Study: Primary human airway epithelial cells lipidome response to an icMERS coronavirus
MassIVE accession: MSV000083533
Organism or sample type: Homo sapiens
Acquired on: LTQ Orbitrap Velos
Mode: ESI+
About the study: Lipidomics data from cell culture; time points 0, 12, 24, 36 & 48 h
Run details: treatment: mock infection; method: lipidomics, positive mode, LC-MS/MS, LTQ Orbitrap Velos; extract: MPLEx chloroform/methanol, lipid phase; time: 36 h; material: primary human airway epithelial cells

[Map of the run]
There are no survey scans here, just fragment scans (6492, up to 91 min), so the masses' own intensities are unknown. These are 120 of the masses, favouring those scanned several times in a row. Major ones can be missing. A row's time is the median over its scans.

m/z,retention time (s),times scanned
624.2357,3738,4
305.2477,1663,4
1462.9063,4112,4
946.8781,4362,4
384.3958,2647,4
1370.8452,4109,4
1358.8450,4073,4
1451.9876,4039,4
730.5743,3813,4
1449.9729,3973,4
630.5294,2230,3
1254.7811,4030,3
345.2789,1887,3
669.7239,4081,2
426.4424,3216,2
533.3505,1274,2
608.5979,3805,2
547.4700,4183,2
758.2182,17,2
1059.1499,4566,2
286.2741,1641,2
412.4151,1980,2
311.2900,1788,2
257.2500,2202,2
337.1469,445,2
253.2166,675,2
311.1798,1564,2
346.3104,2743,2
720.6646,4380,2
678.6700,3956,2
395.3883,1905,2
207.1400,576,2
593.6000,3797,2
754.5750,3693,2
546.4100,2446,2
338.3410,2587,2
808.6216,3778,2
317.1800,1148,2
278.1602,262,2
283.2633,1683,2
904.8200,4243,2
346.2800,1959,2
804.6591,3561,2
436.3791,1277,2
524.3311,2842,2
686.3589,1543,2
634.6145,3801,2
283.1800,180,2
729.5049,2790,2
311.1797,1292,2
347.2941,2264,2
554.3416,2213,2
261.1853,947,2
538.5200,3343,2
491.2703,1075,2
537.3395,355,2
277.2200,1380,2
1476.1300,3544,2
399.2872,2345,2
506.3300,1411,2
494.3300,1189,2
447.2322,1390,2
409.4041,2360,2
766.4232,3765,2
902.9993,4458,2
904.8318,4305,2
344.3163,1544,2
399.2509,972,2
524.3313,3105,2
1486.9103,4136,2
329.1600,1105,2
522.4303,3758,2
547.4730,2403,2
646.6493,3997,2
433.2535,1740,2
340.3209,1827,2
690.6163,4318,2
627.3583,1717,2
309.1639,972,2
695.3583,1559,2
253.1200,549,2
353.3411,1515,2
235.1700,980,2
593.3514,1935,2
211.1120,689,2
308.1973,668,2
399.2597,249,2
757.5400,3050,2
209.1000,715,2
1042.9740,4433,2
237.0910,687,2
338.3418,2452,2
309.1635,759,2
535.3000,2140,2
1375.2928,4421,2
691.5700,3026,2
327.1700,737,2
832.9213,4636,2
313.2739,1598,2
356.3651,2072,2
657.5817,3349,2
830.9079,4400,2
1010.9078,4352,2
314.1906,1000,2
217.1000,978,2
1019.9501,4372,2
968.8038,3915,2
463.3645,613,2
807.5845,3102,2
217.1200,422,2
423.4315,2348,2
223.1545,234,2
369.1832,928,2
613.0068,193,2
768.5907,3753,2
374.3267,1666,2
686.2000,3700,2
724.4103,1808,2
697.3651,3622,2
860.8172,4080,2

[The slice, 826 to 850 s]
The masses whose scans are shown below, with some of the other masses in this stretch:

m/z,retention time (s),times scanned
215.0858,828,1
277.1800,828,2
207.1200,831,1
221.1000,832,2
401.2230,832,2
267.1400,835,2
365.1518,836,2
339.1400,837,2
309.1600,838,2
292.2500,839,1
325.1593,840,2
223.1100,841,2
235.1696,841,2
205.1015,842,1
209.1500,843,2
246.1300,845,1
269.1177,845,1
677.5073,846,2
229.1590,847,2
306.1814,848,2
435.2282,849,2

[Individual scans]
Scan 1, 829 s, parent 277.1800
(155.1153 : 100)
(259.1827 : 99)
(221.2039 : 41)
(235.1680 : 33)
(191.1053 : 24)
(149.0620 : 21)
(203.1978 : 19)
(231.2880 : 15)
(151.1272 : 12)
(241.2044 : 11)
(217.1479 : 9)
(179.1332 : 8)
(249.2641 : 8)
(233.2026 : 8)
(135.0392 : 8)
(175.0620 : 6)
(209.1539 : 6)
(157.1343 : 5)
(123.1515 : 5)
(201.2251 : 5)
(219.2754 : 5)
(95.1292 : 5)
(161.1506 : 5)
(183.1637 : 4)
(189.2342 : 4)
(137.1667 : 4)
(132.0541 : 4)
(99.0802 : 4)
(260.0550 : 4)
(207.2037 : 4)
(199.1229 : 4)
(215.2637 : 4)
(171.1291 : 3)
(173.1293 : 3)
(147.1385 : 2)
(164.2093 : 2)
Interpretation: The ion is C17H25O3+. A better scan would help confirm this. Some main peaks are unassigned, so the spectrum may be mixed.

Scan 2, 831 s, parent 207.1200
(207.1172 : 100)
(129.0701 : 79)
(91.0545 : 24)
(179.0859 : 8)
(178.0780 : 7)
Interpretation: Formula candidates: C13H19S+, score 0.68. Under C13H19S+: fragment formulas: 129.0701 C10H9+, 91.0545 C7H7+. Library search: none.

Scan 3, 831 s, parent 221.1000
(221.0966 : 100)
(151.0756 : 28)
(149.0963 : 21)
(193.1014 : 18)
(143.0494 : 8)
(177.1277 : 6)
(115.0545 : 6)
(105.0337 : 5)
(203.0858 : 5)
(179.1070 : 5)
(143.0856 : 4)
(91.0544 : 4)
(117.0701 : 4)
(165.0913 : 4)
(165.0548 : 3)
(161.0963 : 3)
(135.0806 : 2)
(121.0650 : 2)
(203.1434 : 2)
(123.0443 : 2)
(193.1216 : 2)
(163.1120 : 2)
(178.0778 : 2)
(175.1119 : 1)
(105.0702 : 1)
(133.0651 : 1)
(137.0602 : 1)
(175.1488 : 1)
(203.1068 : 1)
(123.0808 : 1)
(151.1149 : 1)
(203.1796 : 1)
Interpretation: By mass alone: 163.1120 C11H15O+, 149.0963 C10H13O+, 143.0856 C11H11+, 135.0806 C9H11O+, 121.0650 C8H9O+, 117.0701 C9H9+, 115.0545 C9H7+, 91.0544 C7H7+. No formula scored well. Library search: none.

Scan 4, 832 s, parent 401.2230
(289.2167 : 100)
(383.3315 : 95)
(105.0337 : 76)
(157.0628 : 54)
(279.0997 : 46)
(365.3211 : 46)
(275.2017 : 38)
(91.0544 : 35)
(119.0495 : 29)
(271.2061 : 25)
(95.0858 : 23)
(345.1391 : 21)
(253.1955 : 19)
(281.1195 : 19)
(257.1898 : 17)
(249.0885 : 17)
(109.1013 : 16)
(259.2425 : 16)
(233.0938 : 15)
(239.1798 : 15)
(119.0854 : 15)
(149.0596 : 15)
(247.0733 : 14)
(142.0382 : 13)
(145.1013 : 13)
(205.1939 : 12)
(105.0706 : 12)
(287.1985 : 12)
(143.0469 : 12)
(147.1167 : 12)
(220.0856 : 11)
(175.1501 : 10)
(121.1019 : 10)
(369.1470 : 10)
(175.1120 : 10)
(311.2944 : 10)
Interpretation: By mass alone: 147.1167 C11H15+, 145.1013 C11H13+, 121.1019 C9H13+, 119.0854 C9H11+, 109.1013 C8H13+, 105.0706 C8H9+, 95.0858 C7H11+, 91.0544 C7H7+. No formula scored well. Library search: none.

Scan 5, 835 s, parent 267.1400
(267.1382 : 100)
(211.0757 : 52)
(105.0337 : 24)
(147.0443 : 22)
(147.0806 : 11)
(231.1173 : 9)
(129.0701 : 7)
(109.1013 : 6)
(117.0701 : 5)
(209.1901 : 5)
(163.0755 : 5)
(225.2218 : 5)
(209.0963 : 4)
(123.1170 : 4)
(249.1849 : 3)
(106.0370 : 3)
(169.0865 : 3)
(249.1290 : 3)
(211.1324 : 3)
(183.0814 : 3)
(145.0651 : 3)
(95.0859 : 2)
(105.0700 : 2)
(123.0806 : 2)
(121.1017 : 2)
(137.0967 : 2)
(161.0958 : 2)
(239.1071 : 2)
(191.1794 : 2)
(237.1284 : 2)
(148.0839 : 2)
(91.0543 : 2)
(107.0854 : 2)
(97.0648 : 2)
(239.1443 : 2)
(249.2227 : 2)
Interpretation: Ion formula probably C18H19O2+. (p = 0.77).
Peak formulas, by exact mass: 95.0859 C7H11+; 105.0337 C7H5O+; 105.0700 C8H9+; 109.1013 C8H13+; 117.0701 C9H9+; 123.0806 C8H11O+; 129.0701 C10H9+; 145.0651 C10H9O+; 147.0443 C9H7O2+; 147.0806 C10H11O+; 163.0755 C10H11O2+; 183.0814 C13H11O+ loss of C5H8O; 209.0963 C15H13O+ loss of C3H6O; 211.0757 C14H11O2+ loss of C4H8; 231.1173 C18H15+ loss of 2 H2O; 249.1290 C18H17O+ loss of H2O; 267.1382 C18H19O2+ (precursor)

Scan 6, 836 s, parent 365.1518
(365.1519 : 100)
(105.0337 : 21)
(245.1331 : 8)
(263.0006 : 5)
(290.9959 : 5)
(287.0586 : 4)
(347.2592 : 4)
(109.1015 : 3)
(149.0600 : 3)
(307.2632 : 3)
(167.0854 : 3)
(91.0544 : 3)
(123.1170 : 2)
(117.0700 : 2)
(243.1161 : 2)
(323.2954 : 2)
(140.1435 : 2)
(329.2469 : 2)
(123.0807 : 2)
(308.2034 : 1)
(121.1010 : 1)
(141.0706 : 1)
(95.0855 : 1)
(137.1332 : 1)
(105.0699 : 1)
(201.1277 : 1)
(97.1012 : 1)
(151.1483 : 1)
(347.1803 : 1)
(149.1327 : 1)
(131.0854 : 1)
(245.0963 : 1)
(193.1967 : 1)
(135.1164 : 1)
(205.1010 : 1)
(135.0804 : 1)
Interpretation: By mass alone: 151.1483 C11H19+, 149.1327 C11H17+, 141.0706 C11H9+, 140.1435 C9H18N+, 137.1332 C10H17+, 123.1170 C9H15+, 123.0807 C8H11O+, 121.1010 C9H13+, 117.0700 C9H9+, 109.1015 C8H13+, 105.0699 C8H9+, 97.1012 C7H13+, 95.0855 C7H11+, 91.0544 C7H7+. No formula scored well. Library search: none.

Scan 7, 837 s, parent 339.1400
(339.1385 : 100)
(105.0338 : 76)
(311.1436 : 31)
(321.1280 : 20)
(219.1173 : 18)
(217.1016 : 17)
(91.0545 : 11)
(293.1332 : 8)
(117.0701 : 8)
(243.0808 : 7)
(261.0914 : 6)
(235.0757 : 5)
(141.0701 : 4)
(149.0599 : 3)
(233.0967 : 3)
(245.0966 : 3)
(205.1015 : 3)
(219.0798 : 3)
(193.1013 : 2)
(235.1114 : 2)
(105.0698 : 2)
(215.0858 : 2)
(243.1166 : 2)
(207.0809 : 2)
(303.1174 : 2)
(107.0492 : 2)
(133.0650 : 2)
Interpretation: Ion formula probably C24H19O2+. (p = 0.79).
Peak formulas, by exact mass: 91.0545 C7H7+; 105.0338 C7H5O+; 117.0701 C9H9+; 141.0701 C11H9+; 149.0599 C9H9O2+; 217.1016 C17H13+; 219.1173 C17H15+; 235.0757 C16H11O2+; 243.0808 C18H11O+ loss of C6H8O; 261.0914 C18H13O2+ loss of C6H6; 293.1332 C23H17+ loss of CH2O2; 311.1436 C23H19O+ loss of CO; 321.1280 C24H17O+ loss of H2O; 339.1385 C24H19O2+ (precursor)

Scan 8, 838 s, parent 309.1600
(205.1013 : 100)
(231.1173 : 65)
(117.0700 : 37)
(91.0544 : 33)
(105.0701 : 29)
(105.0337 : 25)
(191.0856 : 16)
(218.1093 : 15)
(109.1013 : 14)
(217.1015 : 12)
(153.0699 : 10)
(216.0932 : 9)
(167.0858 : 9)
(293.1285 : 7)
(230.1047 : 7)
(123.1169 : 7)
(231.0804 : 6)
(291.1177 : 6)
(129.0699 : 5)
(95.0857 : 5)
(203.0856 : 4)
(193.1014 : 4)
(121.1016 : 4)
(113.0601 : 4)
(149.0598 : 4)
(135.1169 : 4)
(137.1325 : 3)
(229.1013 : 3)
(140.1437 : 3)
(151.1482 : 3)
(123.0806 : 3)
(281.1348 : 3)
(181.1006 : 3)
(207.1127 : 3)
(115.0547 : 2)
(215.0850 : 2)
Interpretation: C19H21N2O2+ fits the precursor's mass; [M+H]+ of C19H20N2O2. Structure not assigned.
Peak formulas, by exact mass: 91.0544 C7H7+; 95.0857 C7H11+; 105.0337 C7H5O+; 105.0701 C8H9+; 109.1013 C8H13+; 117.0700 C9H9+; 123.1169 C9H15+; 129.0699 C10H9+; 153.0699 C12H9+; 167.0858 C13H11+; 191.0856 C15H11+; 203.0856 C16H11+; 205.1013 C16H13+; 217.1015 C17H13+ loss of C2H8N2O2; 218.1093 C17H14+•; 231.0804 C17H11O+; 231.1173 C18H15+ loss of CH6N2O2; 293.1285 C18H17N2O2+ loss of CH4

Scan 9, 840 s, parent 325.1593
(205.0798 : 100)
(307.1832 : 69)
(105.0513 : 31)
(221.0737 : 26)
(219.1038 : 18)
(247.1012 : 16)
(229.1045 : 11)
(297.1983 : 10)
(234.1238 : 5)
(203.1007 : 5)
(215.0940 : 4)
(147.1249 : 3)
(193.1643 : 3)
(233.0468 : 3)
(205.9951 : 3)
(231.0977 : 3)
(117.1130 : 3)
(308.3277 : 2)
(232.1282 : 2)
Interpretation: The ion is C24H21O+. A better scan would help confirm this. Some main peaks are unassigned, so the spectrum may be mixed.

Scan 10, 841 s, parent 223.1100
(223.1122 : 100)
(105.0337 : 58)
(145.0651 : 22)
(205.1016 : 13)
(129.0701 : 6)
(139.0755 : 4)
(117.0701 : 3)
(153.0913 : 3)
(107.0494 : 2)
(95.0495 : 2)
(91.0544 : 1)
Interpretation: C16H15O+; most likely C16H14O as [M+H]+. No structure assigned. (p = 0.86).
Peak formulas, by exact mass: 105.0337 C7H5O+; 117.0701 C9H9+; 129.0701 C10H9+ loss of C6H6O; 145.0651 C10H9O+ loss of C6H6; 205.1016 C16H13+ loss of H2O; 223.1122 C16H15O+ (precursor)
Chance of each structure for C16H14O [M+H]+: Dypnone, CC(=CC(=O)c1ccccc1)c1ccccc1, p=7%; 3-(4-methylphenyl)-1-phenylprop-2-en-1-one, Cc1ccc(C=CC(=O)c2ccccc2)cc1, p=7%; 3-cyclohepta-1,3,6-trien-1-yl-1-phenylprop-2-en-1-one, O=C(C=CC1=CC=CCC=C1)c1ccccc1, p=7%; 3-cyclohepta-1,4,6-trien-1-yl-1-phenylprop-2-en-1-one, O=C(C=CC1=CCC=CC=C1)c1ccccc1, p=3%; something else, p=76%

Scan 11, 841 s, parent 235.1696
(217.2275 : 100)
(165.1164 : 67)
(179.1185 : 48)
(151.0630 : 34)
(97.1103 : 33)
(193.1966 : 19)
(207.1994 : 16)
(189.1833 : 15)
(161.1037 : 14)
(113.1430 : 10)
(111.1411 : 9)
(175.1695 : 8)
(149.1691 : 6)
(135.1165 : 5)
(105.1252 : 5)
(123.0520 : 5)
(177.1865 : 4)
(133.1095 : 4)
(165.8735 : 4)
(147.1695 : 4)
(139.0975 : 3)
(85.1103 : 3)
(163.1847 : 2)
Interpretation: The ion is C15H23O2+. A better scan would help confirm this. Some main peaks are unassigned, so the spectrum may be mixed.

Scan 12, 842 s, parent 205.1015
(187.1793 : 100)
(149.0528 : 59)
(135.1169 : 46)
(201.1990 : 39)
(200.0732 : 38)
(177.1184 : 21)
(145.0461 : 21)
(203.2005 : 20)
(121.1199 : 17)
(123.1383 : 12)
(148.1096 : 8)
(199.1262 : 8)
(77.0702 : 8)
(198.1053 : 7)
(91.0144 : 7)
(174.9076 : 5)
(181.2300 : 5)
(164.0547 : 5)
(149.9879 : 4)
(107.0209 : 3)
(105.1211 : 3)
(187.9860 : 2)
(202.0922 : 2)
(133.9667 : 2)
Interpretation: Ion formula probably C16H13+. Another ion of the same compound would help confirm this. Some main peaks are unassigned, so the spectrum may be mixed.

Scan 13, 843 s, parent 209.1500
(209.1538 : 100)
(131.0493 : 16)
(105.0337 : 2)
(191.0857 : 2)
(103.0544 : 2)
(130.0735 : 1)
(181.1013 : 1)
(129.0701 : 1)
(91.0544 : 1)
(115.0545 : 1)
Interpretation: No formula scored well. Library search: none.

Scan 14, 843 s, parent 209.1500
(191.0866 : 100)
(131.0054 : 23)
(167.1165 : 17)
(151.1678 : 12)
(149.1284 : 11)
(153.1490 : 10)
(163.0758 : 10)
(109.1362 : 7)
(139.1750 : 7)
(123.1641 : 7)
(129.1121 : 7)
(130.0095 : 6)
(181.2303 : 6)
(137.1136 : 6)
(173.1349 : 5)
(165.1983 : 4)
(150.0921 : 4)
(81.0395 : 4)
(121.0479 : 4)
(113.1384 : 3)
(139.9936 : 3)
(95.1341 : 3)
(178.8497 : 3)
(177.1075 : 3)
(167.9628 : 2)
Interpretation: Losses from the precursor: C2H4O2 to 149.1284. By mass alone: 149.1284 C6H17N2O2+. No formula scored well. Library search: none.

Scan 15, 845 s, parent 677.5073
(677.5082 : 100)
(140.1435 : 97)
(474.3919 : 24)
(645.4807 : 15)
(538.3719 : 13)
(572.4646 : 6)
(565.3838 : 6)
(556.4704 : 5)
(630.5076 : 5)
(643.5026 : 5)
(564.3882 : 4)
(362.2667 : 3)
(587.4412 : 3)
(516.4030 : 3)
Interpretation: Losses from the precursor: CH4O to 645.4807. By mass alone: 140.1435 C9H18N+. Formula candidates: C37H70N2NaO7+, score 0.21. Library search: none.

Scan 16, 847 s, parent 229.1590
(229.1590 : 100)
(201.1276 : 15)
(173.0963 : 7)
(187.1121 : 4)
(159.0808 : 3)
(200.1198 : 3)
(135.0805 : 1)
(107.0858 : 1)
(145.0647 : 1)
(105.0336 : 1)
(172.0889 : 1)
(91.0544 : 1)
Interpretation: The ion is C16H21O+. (p = 0.99).
Peak formulas, by exact mass: 105.0336 C7H5O+; 107.0858 C8H11+; 135.0805 C9H11O+ loss of C7H10; 145.0647 C10H9O+ loss of C6H12; 159.0808 C11H11O+ loss of C5H10; 173.0963 C12H13O+ loss of C4H8; 187.1121 C13H15O+ loss of C3H6; 200.1198 C14H16O+•; 201.1276 C14H17O+ loss of C2H4; 229.1590 C16H21O+ (precursor)

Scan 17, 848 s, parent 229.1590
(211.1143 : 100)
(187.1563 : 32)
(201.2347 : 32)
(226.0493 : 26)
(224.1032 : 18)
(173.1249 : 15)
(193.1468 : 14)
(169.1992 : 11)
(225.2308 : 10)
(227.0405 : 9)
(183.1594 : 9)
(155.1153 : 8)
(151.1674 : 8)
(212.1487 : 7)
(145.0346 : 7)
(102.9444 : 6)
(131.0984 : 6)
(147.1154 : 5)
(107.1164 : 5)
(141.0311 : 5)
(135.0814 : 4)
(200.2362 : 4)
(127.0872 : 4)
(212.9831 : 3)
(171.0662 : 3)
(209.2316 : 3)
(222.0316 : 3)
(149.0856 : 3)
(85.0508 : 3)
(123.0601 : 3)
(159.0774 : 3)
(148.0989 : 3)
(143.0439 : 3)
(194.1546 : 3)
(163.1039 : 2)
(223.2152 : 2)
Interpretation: The ion is C16H21O+. A better scan would help confirm this. Some main peaks are unassigned, so the spectrum may be mixed.

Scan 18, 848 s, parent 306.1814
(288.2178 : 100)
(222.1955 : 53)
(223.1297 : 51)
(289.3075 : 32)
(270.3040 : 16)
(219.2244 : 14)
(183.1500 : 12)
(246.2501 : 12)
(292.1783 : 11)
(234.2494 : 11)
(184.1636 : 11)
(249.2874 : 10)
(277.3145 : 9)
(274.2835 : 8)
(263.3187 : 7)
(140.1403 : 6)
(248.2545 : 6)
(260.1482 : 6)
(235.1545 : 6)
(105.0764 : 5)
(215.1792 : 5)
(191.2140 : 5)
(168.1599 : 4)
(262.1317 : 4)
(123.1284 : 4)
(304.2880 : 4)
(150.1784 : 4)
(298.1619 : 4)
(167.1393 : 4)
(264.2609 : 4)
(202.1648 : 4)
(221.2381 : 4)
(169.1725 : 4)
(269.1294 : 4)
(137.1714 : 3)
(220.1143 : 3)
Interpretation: Ion formula probably C16H24N3O3+. A better scan would help confirm this.

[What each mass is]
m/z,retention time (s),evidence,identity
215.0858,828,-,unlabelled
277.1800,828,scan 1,probably C17H25O3+ (the spectrum may be mixed)
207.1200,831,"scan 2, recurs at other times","unlabelled (perhaps background, or a peak's tail)"
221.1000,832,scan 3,unlabelled
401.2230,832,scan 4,unlabelled
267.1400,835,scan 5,tentatively C18H19O2+
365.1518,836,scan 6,unlabelled
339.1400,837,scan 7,tentatively C24H19O2+
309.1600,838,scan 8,probably C19H20N2O2 [M+H]+
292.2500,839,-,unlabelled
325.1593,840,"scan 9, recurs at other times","probably C24H21O+ (the spectrum may be mixed) (perhaps background, or a peak's tail)"
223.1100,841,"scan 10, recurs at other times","probably C16H14O [M+H]+ (perhaps background, or a peak's tail)"
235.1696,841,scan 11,probably C15H23O2+ (the spectrum may be mixed)
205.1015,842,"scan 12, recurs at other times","tentatively C16H13+ (the spectrum may be mixed) (perhaps background, or a peak's tail)"
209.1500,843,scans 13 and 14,unlabelled
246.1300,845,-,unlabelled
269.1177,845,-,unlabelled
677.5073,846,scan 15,unlabelled
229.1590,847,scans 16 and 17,C16H21O+
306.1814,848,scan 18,tentatively C16H24N3O3+
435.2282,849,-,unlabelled